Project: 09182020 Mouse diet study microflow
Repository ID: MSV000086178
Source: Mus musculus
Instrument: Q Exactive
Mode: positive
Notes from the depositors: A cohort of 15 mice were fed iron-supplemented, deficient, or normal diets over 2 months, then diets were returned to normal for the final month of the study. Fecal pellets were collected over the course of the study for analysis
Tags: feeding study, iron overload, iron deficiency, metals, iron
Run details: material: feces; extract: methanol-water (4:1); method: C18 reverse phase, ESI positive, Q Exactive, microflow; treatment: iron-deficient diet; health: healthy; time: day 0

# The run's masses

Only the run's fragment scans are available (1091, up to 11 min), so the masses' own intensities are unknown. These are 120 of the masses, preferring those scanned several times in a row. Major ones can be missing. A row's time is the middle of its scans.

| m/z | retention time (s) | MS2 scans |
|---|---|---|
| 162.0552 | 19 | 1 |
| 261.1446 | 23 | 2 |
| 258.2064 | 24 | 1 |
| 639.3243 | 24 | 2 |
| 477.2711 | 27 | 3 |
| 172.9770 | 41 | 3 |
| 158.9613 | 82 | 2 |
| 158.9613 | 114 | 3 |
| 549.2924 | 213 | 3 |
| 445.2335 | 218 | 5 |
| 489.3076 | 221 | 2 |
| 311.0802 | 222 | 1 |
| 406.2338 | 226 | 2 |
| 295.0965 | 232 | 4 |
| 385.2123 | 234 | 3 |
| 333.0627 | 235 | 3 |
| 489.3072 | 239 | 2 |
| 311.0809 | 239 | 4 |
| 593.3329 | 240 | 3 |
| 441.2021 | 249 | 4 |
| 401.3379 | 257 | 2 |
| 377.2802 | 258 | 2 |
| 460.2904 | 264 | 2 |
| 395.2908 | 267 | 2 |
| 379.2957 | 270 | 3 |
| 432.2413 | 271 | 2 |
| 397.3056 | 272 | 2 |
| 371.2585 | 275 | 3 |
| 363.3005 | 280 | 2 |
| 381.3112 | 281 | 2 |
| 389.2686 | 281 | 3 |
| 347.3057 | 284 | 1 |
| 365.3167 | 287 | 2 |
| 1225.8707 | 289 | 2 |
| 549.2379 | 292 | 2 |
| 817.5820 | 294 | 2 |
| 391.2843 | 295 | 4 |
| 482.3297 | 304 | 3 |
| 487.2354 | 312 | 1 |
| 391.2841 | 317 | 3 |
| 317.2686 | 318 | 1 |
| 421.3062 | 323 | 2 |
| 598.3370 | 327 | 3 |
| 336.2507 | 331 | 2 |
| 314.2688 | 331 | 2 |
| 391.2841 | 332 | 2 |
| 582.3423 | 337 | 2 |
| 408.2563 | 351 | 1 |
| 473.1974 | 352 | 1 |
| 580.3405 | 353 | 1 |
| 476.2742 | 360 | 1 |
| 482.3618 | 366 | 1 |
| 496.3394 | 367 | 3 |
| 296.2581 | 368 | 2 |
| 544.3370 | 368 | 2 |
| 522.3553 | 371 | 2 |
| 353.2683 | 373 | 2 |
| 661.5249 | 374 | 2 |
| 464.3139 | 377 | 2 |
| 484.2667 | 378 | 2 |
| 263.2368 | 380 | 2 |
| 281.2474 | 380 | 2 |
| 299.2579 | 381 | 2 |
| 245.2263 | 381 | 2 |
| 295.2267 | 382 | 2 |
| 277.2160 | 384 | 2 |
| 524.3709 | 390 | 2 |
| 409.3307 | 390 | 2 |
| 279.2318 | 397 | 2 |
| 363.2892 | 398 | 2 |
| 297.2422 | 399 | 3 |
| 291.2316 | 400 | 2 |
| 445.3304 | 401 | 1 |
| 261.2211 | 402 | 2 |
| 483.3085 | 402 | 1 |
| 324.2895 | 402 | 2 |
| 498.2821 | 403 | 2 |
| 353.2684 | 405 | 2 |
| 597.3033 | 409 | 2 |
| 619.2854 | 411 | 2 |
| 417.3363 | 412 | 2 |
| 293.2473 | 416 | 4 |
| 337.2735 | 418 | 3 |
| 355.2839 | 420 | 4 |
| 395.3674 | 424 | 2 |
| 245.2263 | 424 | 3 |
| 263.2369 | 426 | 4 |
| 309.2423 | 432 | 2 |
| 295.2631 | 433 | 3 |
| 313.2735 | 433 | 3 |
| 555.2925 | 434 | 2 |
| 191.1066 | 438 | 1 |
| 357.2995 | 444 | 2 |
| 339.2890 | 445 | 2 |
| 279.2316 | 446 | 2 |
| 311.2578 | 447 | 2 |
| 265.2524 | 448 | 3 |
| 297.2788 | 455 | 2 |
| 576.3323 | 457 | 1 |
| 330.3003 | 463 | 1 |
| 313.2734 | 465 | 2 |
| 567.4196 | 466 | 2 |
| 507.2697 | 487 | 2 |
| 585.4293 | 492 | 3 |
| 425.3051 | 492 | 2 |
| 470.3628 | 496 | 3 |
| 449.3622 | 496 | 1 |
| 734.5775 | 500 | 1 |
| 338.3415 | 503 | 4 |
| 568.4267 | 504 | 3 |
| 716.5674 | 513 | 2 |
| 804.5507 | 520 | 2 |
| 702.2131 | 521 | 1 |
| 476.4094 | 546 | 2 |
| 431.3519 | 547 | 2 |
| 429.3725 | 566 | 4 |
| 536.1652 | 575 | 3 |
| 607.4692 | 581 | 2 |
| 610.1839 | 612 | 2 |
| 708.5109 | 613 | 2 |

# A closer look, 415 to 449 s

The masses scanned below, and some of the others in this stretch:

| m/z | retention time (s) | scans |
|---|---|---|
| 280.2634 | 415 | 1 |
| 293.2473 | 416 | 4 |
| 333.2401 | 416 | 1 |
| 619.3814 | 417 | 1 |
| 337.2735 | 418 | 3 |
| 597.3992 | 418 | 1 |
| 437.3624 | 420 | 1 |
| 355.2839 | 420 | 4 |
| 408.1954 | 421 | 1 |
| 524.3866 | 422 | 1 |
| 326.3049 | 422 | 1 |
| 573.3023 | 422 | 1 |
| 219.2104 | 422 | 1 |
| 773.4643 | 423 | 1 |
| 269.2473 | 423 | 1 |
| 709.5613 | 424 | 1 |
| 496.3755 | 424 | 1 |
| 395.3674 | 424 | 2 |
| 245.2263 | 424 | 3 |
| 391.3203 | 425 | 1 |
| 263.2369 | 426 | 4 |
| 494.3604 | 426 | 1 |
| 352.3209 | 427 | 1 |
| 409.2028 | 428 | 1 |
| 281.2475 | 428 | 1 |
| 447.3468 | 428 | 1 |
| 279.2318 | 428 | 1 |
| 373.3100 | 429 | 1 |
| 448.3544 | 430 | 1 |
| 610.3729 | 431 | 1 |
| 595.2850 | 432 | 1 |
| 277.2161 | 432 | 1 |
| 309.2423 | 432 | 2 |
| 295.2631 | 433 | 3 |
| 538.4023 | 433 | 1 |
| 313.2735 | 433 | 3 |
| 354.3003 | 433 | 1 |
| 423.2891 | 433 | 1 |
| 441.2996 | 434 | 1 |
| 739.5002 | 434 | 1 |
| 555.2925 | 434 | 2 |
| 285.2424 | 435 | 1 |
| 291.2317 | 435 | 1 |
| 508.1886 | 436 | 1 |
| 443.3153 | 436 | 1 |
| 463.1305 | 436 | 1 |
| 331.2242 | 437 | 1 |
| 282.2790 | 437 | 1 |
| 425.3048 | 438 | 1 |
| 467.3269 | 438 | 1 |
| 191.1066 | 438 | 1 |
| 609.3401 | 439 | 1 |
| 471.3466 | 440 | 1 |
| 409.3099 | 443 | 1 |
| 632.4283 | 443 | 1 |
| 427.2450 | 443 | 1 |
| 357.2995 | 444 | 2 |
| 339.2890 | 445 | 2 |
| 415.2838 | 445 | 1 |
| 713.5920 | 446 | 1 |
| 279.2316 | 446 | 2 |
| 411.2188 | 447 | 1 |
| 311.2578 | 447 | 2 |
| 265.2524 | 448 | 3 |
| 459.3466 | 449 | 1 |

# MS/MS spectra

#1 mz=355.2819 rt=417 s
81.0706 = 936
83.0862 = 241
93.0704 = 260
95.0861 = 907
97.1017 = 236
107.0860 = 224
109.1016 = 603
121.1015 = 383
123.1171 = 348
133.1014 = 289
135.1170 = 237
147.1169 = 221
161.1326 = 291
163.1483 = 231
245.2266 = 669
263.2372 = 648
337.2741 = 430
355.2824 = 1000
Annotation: Level 4: C19H40O4 | [M+Na]+.
Assigned peaks: 81.0706 = C6H9+; 83.0862 = C6H11+; 93.0704 = C7H9+; 95.0861 = C7H11+; 97.1017 = C7H13+; 107.0860 = C8H11+; 109.1016 = C8H13+; 123.1171 = C9H15+; 133.1014 = C10H13+; 147.1169 = C11H15+; 161.1326 = C12H17+; 163.1483 = C12H19+; 245.2266 = C18H29+; 263.2372 = C18H31O+; 355.2824 = precursor

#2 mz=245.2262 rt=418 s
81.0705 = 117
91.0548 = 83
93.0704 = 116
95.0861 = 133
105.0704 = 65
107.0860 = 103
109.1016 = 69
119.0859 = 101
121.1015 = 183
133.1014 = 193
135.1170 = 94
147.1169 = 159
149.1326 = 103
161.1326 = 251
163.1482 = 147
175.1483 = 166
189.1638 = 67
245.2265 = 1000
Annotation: The ion is C18H29+.
Assigned peaks: 81.0705 = C6H9+; 91.0548 = C7H7+; 93.0704 = C7H9+; 95.0861 = C7H11+; 105.0704 = C8H9+; 107.0860 = C8H11+; 109.1016 = C8H13+; 119.0859 = C9H11+; 133.1014 = C10H13+; 147.1169 = C11H15+ (loss of C7H14); 149.1326 = C11H17+ (loss of C7H12); 161.1326 = C12H17+ (loss of C6H12); 163.1482 = C12H19+ (loss of C6H10); 175.1483 = C13H19+ (loss of C5H10); 189.1638 = C14H21+ (loss of C4H8); 245.2265 = precursor

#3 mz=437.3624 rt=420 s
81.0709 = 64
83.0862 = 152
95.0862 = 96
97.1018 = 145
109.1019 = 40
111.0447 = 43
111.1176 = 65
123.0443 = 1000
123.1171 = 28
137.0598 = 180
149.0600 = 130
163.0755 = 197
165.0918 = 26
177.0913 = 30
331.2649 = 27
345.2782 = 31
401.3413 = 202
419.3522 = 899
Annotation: Ion C27H49O4+, likely [M+H]+ of C27H48O4; structure open.
Structure candidates for C27H48O4 [M+H]+, most likely first: OCCCCCCCCCCCCCCCCCCCC(O)Cc1cc(O)cc(O)c1 (in silico): 7%; CCCCCCC(O)C(O)CCCCCCCCCCCCCc1cc(O)cc(O)c1 (in silico): 6%; not listed: 87%
Assigned peaks: 81.0709 = C6H9+; 83.0862 = C6H11+; 95.0862 = C7H11+; 97.1018 = C7H13+; 109.1019 = C8H13+; 111.0447 = C6H7O2+; 111.1176 = C8H15+; 123.0443 = C7H7O2+; 137.0598 = C8H9O2+; 149.0600 = C9H9O2+; 163.0755 = C10H11O2+; 401.3413 = C27H45O2+ (loss of 2 H2O); 419.3522 = C27H47O3+ (loss of H2O)

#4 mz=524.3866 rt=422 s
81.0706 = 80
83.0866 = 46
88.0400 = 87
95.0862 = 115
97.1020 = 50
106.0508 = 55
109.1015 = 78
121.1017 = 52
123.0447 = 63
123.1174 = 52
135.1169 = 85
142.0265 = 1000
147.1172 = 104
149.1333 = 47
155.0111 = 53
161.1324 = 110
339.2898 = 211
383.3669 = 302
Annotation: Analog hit: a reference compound | CCC(CCC(C)C1CCC2C3CC=C4CC(OP(=O)(O)OCCN)CCC4(C)C3CCC12C)C(C)C | [M+H]+ | delta -14.0157 | -CH2. So [M+H]+ of C30H54NO4P. The link is tentative.
Assigned peaks: 81.0706 = C6H9+; 83.0866 = C6H11+; 95.0862 = C7H11+; 97.1020 = C7H13+; 109.1015 = C8H13+; 123.1174 = C9H15+; 142.0265 = C2H9NO4P+; 147.1172 = C11H15+; 149.1333 = C11H17+; 161.1324 = C12H17+; 383.3669 = C28H47+

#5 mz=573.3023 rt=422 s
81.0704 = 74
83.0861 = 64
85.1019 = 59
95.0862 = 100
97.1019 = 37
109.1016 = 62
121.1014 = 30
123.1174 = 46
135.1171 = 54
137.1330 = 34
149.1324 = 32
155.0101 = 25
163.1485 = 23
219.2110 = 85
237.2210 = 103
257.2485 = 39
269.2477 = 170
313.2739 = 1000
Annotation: Best ion formula, uncertain: C25H50O12P+. Another ion of the same compound would help confirm this.
Assigned peaks: 81.0704 = C6H9+; 83.0861 = C6H11+; 85.1019 = C6H13+; 95.0862 = C7H11+; 109.1016 = C8H13+; 123.1174 = C9H15+; 219.2110 = C16H27+; 237.2210 = C16H29O+; 269.2477 = C17H33O2+; 313.2739 = C19H37O3+

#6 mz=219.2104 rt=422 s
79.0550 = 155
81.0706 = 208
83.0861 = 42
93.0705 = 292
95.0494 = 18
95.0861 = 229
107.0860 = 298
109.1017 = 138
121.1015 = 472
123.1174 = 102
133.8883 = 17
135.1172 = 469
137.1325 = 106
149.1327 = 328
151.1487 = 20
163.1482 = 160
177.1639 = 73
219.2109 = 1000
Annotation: The ion is C16H27+.
Assigned peaks: 79.0550 = C6H7+; 81.0706 = C6H9+; 83.0861 = C6H11+; 93.0705 = C7H9+; 95.0861 = C7H11+; 107.0860 = C8H11+; 109.1017 = C8H13+; 123.1174 = C9H15+ (loss of C7H12); 137.1325 = C10H17+ (loss of C6H10); 149.1327 = C11H17+ (loss of C5H10); 151.1487 = C11H19+ (loss of C5H8); 163.1482 = C12H19+ (loss of C4H8); 177.1639 = C13H21+ (loss of C3H6); 219.2109 = precursor

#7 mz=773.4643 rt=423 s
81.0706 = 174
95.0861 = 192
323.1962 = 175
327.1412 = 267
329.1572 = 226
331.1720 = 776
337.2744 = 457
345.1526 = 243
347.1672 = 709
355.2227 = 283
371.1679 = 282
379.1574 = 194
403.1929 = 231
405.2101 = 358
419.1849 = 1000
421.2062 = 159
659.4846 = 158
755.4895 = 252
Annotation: Fragments with one fitting formula: 95.0861 C7H11+.

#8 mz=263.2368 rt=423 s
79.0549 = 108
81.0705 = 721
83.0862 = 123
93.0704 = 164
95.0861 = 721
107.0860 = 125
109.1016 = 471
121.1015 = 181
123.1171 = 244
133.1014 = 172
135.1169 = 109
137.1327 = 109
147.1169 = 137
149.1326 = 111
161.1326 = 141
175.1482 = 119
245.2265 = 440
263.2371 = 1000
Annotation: The ion is C18H31O+. May be an in-source fragment.
Assigned peaks: 79.0549 = C6H7+; 81.0705 = C6H9+; 83.0862 = C6H11+; 93.0704 = C7H9+; 95.0861 = C7H11+; 107.0860 = C8H11+; 109.1016 = C8H13+; 123.1171 = C9H15+; 133.1014 = C10H13+; 137.1327 = C10H17+; 147.1169 = C11H15+; 149.1326 = C11H17+; 161.1326 = C12H17+; 175.1482 = C13H19+ (loss of C5H12O); 245.2265 = C18H29+ (loss of H2O); 263.2371 = precursor

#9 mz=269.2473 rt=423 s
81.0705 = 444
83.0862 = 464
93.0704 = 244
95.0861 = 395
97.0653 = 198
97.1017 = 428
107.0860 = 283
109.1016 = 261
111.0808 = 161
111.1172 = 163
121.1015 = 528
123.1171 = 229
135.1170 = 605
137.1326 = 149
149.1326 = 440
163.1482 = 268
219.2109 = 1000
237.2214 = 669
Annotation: The ion is C17H33O2+.
Assigned peaks: 81.0705 = C6H9+; 83.0862 = C6H11+; 93.0704 = C7H9+; 95.0861 = C7H11+; 97.0653 = C6H9O+; 97.1017 = C7H13+; 107.0860 = C8H11+; 109.1016 = C8H13+; 111.0808 = C7H11O+; 111.1172 = C8H15+; 123.1171 = C9H15+; 137.1326 = C10H17+; 219.2109 = C16H27+; 237.2214 = C16H29O+ (loss of CH4O)

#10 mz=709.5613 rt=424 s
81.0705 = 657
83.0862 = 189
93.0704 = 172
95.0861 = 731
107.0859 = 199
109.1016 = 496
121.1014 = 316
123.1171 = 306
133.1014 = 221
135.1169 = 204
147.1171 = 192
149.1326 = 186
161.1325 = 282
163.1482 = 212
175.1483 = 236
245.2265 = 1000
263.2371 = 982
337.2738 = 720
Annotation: The ion is C42H77O8+.
Assigned peaks: 81.0705 = C6H9+; 83.0862 = C6H11+; 93.0704 = C7H9+; 95.0861 = C7H11+; 107.0859 = C8H11+; 109.1016 = C8H13+; 123.1171 = C9H15+; 133.1014 = C10H13+; 147.1171 = C11H15+; 149.1326 = C11H17+; 161.1325 = C12H17+; 163.1482 = C12H19+; 175.1483 = C13H19+; 245.2265 = C18H29+; 263.2371 = C18H31O+; 337.2738 = C21H37O3+

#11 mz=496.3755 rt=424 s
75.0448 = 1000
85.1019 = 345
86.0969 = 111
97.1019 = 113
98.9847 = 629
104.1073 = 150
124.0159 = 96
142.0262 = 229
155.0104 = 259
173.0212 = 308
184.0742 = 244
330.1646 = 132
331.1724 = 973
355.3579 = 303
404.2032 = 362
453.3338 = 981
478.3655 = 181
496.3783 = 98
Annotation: The ion is C25H55NO6P+.
Assigned peaks: 75.0448 = C3H7O2+; 85.1019 = C6H13+; 86.0969 = C5H12N+; 97.1019 = C7H13+; 98.9847 = H4O4P+; 104.1073 = C5H14NO+; 124.0159 = C2H7NO3P+; 142.0262 = C2H9NO4P+; 155.0104 = C3H8O5P+; 173.0212 = C3H10O6P+; 184.0742 = C5H15NO4P+; 355.3579 = C23H47O2+; 453.3338 = C23H50O6P+ (loss of C2H5N); 478.3655 = C25H53NO5P+ (loss of H2O); 496.3783 = precursor

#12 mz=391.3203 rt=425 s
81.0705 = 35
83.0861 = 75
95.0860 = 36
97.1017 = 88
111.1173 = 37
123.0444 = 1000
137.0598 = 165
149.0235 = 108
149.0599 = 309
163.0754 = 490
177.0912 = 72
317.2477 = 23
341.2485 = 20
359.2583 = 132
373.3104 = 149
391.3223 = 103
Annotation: The ion is C25H43O3+.
Structure candidates for C25H42O3 [M+H]+, most likely first: 1-(3,5-dihydroxyphenyl)nonadecan-2-one, CCCCCCCCCCCCCCCCCC(=O)Cc1cc(O)cc(O)c1: 10%; OCCCCCCCCCCC=CCCCCCCCc1cc(O)cc(O)c1 (in silico): 3%; not listed: 87%
Assigned peaks: 83.0861 = C6H11+; 97.1017 = C7H13+; 123.0444 = C7H7O2+; 137.0598 = C8H9O2+; 149.0599 = C9H9O2+; 163.0754 = C10H11O2+; 177.0912 = C11H13O2+; 373.3104 = C25H41O2+ (loss of H2O); 391.3223 = precursor

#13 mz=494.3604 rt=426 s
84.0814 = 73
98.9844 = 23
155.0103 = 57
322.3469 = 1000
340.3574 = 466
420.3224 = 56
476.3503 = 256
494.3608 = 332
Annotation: Lipid LPE O-20:1 (C25H52NO6P, [M+H]+), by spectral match.
Assigned peaks: 84.0814 = C5H10N+; 155.0103 = C3H8O5P+; 322.3469 = C22H44N+; 340.3574 = C22H46NO+; 494.3608 = precursor

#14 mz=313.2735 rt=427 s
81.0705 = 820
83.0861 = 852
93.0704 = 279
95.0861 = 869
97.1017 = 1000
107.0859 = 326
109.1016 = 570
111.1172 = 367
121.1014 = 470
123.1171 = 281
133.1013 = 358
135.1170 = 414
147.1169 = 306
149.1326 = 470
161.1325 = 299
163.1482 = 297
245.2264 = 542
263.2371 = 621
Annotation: The ion is C19H37O3+. Likely class: Fatty Acyls.
Assigned peaks: 81.0705 = C6H9+; 83.0861 = C6H11+; 93.0704 = C7H9+; 95.0861 = C7H11+; 97.1017 = C7H13+; 107.0859 = C8H11+; 109.1016 = C8H13+; 111.1172 = C8H15+; 123.1171 = C9H15+; 133.1013 = C10H13+; 147.1169 = C11H15+; 149.1326 = C11H17+; 161.1325 = C12H17+; 163.1482 = C12H19+; 245.2264 = C18H29+; 263.2371 = C18H31O+

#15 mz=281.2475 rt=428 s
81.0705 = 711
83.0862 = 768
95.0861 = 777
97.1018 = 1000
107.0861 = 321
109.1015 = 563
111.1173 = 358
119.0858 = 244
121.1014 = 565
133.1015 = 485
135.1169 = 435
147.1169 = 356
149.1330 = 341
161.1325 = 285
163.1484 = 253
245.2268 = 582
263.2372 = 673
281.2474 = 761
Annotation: The ion is C18H33O2+.
Assigned peaks: 81.0705 = C6H9+; 83.0862 = C6H11+; 95.0861 = C7H11+; 97.1018 = C7H13+; 107.0861 = C8H11+; 109.1015 = C8H13+; 111.1173 = C8H15+; 119.0858 = C9H11+; 133.1015 = C10H13+; 147.1169 = C11H15+; 149.1330 = C11H17+; 163.1484 = C12H19+; 245.2268 = C18H29+ (loss of 2 H2O); 263.2372 = C18H31O+ (loss of H2O); 281.2474 = precursor

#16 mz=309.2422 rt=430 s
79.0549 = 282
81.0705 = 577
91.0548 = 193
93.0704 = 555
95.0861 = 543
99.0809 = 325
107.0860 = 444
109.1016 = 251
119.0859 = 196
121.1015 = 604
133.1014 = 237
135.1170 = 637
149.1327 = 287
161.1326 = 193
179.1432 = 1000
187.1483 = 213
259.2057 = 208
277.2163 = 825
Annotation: The ion is C19H33O3+.
Assigned peaks: 79.0549 = C6H7+; 81.0705 = C6H9+; 91.0548 = C7H7+; 93.0704 = C7H9+; 95.0861 = C7H11+; 99.0809 = C6H11O+; 107.0860 = C8H11+; 109.1016 = C8H13+; 119.0859 = C9H11+; 133.1014 = C10H13+; 149.1327 = C11H17+; 161.1326 = C12H17+; 179.1432 = C12H19O+; 259.2057 = C18H27O+; 277.2163 = C18H29O2+ (loss of CH4O)

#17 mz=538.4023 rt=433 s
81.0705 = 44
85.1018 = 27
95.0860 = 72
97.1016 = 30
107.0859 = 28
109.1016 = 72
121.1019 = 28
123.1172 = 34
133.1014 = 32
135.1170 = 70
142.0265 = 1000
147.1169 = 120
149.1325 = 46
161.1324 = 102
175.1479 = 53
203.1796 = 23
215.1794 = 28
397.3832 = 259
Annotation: Level 2: C31H56NO4P | [M+H]+ | CCC(CCC(C)C1CCC2C3CC=C4CC(OP(=O)(O)OCCN)CCC4(C)C3CCC12C)C(C)C.
Assigned peaks: 81.0705 = C6H9+; 85.1018 = C6H13+ (piece *C(CC)C(C)C); 95.0860 = C7H11+; 97.1016 = C7H13+; 107.0859 = C8H11+; 109.1016 = C8H13+; 123.1172 = C9H15+; 133.1014 = C10H13+; 142.0265 = C2H9NO4P+; 147.1169 = C11H15+; 149.1325 = C11H17+; 161.1324 = C12H17+; 175.1479 = C13H19+; 203.1796 = C15H23+; 215.1794 = C16H23+; 397.3832 = C29H49+

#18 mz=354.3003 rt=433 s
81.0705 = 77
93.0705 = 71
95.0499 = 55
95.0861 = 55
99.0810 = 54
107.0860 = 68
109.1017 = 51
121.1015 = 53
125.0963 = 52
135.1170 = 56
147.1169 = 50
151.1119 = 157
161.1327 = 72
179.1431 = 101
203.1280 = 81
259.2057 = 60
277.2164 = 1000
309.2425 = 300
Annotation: The ion is C21H40NO3+.
Assigned peaks: 81.0705 = C6H9+; 93.0705 = C7H9+; 95.0499 = C6H7O+; 95.0861 = C7H11+; 99.0810 = C6H11O+; 107.0860 = C8H11+; 109.1017 = C8H13+; 125.0963 = C8H13O+; 147.1169 = C11H15+; 151.1119 = C10H15O+; 161.1327 = C12H17+; 179.1431 = C12H19O+; 259.2057 = C18H27O+; 277.2164 = C18H29O2+; 309.2425 = C19H33O3+ (loss of C2H7N)

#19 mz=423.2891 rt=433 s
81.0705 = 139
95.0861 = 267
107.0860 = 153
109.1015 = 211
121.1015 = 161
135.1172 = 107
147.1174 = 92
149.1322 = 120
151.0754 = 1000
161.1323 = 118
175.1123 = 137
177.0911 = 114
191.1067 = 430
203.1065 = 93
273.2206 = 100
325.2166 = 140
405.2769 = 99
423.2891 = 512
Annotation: The ion is C28H39O3+.
Assigned peaks: 81.0705 = C6H9+; 95.0861 = C7H11+; 107.0860 = C8H11+; 109.1015 = C8H13+; 147.1174 = C11H15+; 149.1322 = C11H17+; 151.0754 = C9H11O2+; 161.1323 = C12H17+; 175.1123 = C12H15O+; 177.0911 = C11H13O2+; 191.1067 = C12H15O2+; 203.1065 = C13H15O2+; 325.2166 = C22H29O2+ (loss of C6H10O); 423.2891 = precursor

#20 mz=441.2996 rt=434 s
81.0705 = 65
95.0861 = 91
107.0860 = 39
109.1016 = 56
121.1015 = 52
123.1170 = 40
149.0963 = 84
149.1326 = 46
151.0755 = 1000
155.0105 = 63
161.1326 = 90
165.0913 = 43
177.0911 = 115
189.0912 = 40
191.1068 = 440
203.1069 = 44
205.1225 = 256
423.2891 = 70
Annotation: Tentatively 13'-carboxy-gamma-tocotrienol, CC(=CCCC(C)=CCCC1(C)CCc2cc(O)c(C)c(C)c2O1)CCC=C(C)C(=O)O or a related isomer (C28H40O4, [M+H]+).
Structure candidates for C28H40O4 [M+H]+, most likely first: 13'-carboxy-gamma-tocotrienol, CC(=CCCC(C)=CCCC1(C)CCc2cc(O)c(C)c(C)c2O1)CCC=C(C)C(=O)O: 41%; CC(=CCCC(C)=CCCC1(C)CCc2c(C)c(O)cc(C)c2O1)CCC=C(C)C(=O)O: 5%; not listed: 54%
Assigned peaks: 81.0705 = C6H9+; 95.0861 = C7H11+; 109.1016 = C8H13+; 149.0963 = C10H13O+; 149.1326 = C11H17+; 151.0755 = C9H11O2+; 161.1326 = C12H17+; 165.0913 = C10H13O2+; 177.0911 = C11H13O2+; 189.0912 = C12H13O2+; 191.1068 = C12H15O2+; 203.1069 = C13H15O2+; 205.1225 = C13H17O2+; 423.2891 = C28H39O3+ (loss of H2O)

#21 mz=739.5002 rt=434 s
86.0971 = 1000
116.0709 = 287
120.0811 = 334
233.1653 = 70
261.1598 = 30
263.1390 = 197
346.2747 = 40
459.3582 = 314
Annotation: Ion C42H67N4O7+, likely [M+H]+ of C42H66N4O7; structure open.
Structure candidates for C42H66N4O7 [M+H]+, most likely first: CCCCCC=CCC=CCCCCCCCC(=O)NC(C(=O)NC(C(=O)NC(Cc1ccccc1)C(=O)N1CCCC1C(=O)O)C(C)CC)C(C)O (in silico): 18%; not listed: 82%
Assigned peaks: 86.0971 = C5H12N+; 116.0709 = C5H10NO2+; 120.0811 = C8H10N+; 233.1653 = C14H21N2O+; 263.1390 = C14H19N2O3+; 459.3582 = C28H47N2O3+

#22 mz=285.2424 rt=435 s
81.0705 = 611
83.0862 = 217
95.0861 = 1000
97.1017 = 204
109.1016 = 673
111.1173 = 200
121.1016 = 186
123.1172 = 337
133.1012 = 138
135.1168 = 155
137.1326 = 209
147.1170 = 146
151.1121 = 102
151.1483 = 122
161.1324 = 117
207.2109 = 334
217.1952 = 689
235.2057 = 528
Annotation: Level 3: related to the [M+H]+ ion of Nephrosteranic acid, CCCCCCCCCCCC1OC(=O)C(C)C1C(=O)O, with +H2 -O (-13.9793 Da). So [M+H]+ of C17H32O3. The scaffold is a hypothesis.
Assigned peaks: 81.0705 = C6H9+; 83.0862 = C6H11+; 95.0861 = C7H11+; 97.1017 = C7H13+; 109.1016 = C8H13+; 123.1172 = C9H15+; 133.1012 = C10H13+; 137.1326 = C10H17+; 147.1170 = C11H15+; 151.1121 = C10H15O+; 207.2109 = C15H27+ (loss of C2H6O3); 217.1952 = C16H25+; 235.2057 = C16H27O+

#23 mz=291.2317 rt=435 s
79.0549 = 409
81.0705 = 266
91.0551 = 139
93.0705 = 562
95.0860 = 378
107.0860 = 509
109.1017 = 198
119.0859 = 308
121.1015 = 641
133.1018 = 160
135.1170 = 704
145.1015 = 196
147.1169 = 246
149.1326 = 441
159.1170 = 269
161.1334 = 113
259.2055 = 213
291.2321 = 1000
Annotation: The ion is C19H31O2+.
Assigned peaks: 79.0549 = C6H7+; 81.0705 = C6H9+; 91.0551 = C7H7+; 93.0705 = C7H9+; 95.0860 = C7H11+; 107.0860 = C8H11+; 109.1017 = C8H13+; 119.0859 = C9H11+; 133.1018 = C10H13+; 145.1015 = C11H13+; 147.1169 = C11H15+; 149.1326 = C11H17+; 159.1170 = C12H15+; 161.1334 = C12H17+; 259.2055 = C18H27O+ (loss of CH4O); 291.2321 = precursor

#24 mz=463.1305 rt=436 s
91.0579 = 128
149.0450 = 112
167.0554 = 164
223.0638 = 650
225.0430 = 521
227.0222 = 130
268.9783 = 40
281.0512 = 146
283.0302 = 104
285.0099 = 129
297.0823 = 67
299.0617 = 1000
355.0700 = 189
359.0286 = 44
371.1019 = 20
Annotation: C23H25F3N2O5S, [M+H-2H2O]+, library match (level 2). SMILES CC1CN(c2ccc(OC(F)(F)F)cc2)CC(C)N1S(=O)(=O)c1cccc2c1CC(C(=O)O)C2.
Assigned peaks: 91.0579 = C4H11S+; 281.0512 = C16H11NO2S+•; 283.0302 = C15H9NO3S+•; 297.0823 = C20H10FN2+; 299.0617 = C16H13NO3S+•; 355.0700 = C19H10F3N2O2+

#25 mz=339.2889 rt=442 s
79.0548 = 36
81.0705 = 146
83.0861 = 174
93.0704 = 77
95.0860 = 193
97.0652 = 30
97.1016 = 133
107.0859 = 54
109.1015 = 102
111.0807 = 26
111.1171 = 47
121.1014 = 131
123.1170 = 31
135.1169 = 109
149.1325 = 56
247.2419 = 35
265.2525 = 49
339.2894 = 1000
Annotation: The ion is C21H39O3+.
Assigned peaks: 79.0548 = C6H7+; 81.0705 = C6H9+; 83.0861 = C6H11+; 93.0704 = C7H9+; 95.0860 = C7H11+; 97.0652 = C6H9O+; 97.1016 = C7H13+; 107.0859 = C8H11+; 109.1015 = C8H13+; 111.0807 = C7H11O+; 111.1171 = C8H15+; 123.1170 = C9H15+; 149.1325 = C11H17+; 247.2419 = C18H31+ (loss of C3H8O3); 265.2525 = C18H33O+ (loss of C3H6O2); 339.2894 = precursor

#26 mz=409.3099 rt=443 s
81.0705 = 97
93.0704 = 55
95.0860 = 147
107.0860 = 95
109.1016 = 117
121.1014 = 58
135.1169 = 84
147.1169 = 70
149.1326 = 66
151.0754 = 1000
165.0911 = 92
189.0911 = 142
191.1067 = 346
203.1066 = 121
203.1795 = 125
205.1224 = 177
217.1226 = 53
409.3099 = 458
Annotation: The ion is C28H41O2+.
Structure candidates for C28H42O3 [M+H-H2O]+, most likely first: 13'-Hydroxy-gamma-tocotrienol, CC(=CCCC(C)=CCCC(C)=CCCC1(C)CCc2cc(O)c(C)c(C)c2O1)CO: 12%; not listed: 88%
Assigned peaks: 81.0705 = C6H9+; 93.0704 = C7H9+; 95.0860 = C7H11+; 107.0860 = C8H11+; 109.1016 = C8H13+; 147.1169 = C11H15+; 149.1326 = C11H17+; 151.0754 = C9H11O2+; 165.0911 = C10H13O2+; 189.0911 = C12H13O2+; 191.1067 = C12H15O2+; 203.1066 = C13H15O2+; 203.1795 = C15H23+; 205.1224 = C13H17O2+; 217.1226 = C14H17O2+; 409.3099 = precursor

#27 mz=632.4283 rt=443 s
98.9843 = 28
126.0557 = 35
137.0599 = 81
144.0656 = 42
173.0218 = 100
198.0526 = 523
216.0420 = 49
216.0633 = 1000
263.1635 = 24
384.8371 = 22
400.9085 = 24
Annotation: Formula candidates: C33H63NO8P+, score 0.86; C38H59NNaO5+, score 0.08. If right, neutral C33H62NO8P, [M+H]+. Assuming C33H63NO8P+: fragment formulas: 216.0633 C5H15NO6P+, 216.0420 C8H11NO4P+, 198.0526 C5H13NO5P+, 173.0218 C3H10O6P+, 144.0656 C6H10NO3+, 137.0599 C8H9O2+.

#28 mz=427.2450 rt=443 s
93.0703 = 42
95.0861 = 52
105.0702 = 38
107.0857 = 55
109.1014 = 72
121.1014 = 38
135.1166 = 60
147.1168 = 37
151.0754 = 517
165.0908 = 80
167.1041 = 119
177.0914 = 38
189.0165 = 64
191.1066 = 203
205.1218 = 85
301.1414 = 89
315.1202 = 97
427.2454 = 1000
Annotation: Best ion formula, uncertain: C24H36NaO5+. The call may need more than this one scan.
Assigned peaks: 93.0703 = C7H9+; 95.0861 = C7H11+; 105.0702 = C8H9+; 107.0857 = C8H11+; 109.1014 = C8H13+; 147.1168 = C11H15+; 151.0754 = C9H11O2+; 165.0908 = C10H13O2+; 167.1041 = C8H16NaO2+; 177.0914 = C11H13O2+; 189.0165 = C8H6NaO4+; 191.1066 = C12H15O2+; 301.1414 = C16H22NaO4+; 315.1202 = C16H20NaO5+; 427.2454 = precursor

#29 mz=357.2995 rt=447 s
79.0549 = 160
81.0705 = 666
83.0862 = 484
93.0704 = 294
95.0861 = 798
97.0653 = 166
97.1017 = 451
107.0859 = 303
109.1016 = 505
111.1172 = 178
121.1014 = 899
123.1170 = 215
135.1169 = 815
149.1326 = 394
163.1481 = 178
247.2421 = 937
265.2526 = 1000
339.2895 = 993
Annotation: [M+H]+ of MG 18:1, C21H40O4; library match, given at the level the spectrum supports. Double-bond position and branching are not determined.
Assigned peaks: 81.0705 = C6H9+; 83.0862 = C6H11+; 93.0704 = C7H9+; 95.0861 = C7H11+; 97.0653 = C6H9O+; 97.1017 = C7H13+; 107.0859 = C8H11+; 109.1016 = C8H13+; 111.1172 = C8H15+; 123.1170 = C9H15+; 149.1326 = C11H17+; 163.1481 = C12H19+; 247.2421 = C18H31+; 265.2526 = C18H33O+ (loss of C3H8O3); 339.2895 = C21H39O3+ (loss of H2O)

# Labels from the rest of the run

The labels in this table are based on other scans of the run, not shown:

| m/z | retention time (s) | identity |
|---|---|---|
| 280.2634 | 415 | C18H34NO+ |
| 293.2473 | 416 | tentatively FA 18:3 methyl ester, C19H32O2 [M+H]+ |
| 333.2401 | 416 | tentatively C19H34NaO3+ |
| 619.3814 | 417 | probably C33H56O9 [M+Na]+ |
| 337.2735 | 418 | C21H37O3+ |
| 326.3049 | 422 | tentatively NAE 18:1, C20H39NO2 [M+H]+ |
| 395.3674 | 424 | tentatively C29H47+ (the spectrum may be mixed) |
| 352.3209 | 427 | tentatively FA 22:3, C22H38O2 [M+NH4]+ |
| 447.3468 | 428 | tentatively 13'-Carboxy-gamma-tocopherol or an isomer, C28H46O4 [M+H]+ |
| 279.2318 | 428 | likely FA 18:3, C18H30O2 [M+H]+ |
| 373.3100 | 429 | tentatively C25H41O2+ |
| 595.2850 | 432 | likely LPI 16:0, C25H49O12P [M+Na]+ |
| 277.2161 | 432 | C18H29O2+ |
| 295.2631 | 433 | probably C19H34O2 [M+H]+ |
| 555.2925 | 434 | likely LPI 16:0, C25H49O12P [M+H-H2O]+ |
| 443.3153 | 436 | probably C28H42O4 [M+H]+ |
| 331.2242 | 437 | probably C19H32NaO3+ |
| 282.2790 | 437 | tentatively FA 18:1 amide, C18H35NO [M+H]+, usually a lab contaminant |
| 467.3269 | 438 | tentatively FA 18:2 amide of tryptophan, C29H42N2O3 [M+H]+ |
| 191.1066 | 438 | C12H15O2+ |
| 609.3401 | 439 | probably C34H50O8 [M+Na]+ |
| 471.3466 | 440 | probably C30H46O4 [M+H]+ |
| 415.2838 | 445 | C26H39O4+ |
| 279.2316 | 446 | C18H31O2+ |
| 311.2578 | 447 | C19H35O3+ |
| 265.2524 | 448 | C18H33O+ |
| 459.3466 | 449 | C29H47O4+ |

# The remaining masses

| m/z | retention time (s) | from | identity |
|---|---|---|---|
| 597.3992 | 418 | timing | probably [M+H]+ of the molecule that gives 619.3814 (C33H56O9) |
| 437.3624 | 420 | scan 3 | probably C27H48O4 [M+H]+ |
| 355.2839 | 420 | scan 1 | probably C19H40O4 [M+Na]+ |
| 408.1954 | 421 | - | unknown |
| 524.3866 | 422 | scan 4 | probably C30H54NO4P [M+H]+ |
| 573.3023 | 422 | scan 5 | tentatively C25H50O12P+ |
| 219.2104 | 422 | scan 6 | C16H27+ |
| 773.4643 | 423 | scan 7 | unknown |
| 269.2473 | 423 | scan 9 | C17H33O2+ |
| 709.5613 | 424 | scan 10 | C42H77O8+ |
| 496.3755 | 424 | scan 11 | C25H55NO6P+ |
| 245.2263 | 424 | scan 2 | C18H29+ |
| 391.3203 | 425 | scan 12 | C25H43O3+ |
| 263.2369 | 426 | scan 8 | C18H31O+ |
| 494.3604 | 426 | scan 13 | putatively LPE O-20:1, C25H52NO6P [M+H]+ |
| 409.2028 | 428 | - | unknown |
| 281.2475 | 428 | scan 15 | C18H33O2+ |
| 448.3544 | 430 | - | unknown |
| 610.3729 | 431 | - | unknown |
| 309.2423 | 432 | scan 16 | C19H33O3+ |
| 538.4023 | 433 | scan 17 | putatively CCC(CCC(C)C1CCC2C3CC=C4CC(OP(=O)(O)OCCN)CCC4(C)C3CCC12C)C(C)C, C31H56NO4P [M+H]+ |
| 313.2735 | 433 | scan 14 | C19H37O3+ |
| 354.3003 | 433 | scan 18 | C21H40NO3+ |
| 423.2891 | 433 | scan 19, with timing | probably [M+H-H2O]+ of the molecule that gives 441.2996 (tentatively 13'-carboxy-gamma-tocotrienol or an isomer) |
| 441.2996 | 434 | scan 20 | tentatively 13'-carboxy-gamma-tocotrienol or an isomer, C28H40O4 [M+H]+ |
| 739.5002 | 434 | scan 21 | probably C42H66N4O7 [M+H]+ |
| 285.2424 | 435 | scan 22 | probably C17H32O3 [M+H]+ |
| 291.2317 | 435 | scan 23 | C19H31O2+ |
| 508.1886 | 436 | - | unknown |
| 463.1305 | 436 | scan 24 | putatively CC1CN(c2ccc(OC(F)(F)F)cc2)CC(C)N1S(=O)(=O)c1cccc2c1CC(C(=O)O)C2, C23H25F3N2O5S [M+H-2H2O]+ |
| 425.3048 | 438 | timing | probably [M+H-H2O]+ of the molecule that gives 443.3153 (C28H42O4) |
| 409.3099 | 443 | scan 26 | C28H41O2+ |
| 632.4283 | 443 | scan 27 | unknown |
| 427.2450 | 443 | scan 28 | tentatively C24H36NaO5+ |
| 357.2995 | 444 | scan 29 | putatively MG 18:1, C21H40O4 [M+H]+ |
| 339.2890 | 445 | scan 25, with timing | probably [M+H-H2O]+ of the molecule that gives 357.2995 (putatively MG 18:1) |
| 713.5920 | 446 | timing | probably [2M+H]+ of the molecule that gives 357.2995 (putatively MG 18:1) |
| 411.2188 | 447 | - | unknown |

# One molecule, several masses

- At 417 s, 2 masses probably come from one molecule, C33H56O9: 619.3814 [M+Na]+ and 597.3992 [M+H]+.
- At 434 s, 2 masses probably come from one molecule, tentatively 13'-carboxy-gamma-tocotrienol or an isomer (C28H40O4): 441.2996 [M+H]+ and 423.2891 [M+H-H2O]+.
- At 436 s, 2 masses probably come from one molecule, C28H42O4: 443.3153 [M+H]+ and 425.3048 [M+H-H2O]+.
- At 444 s, 3 masses probably come from one molecule, putatively MG 18:1 (C21H40O4): 357.2995 [M+H]+, 339.2890 [M+H-H2O]+ and 713.5920 [2M+H]+.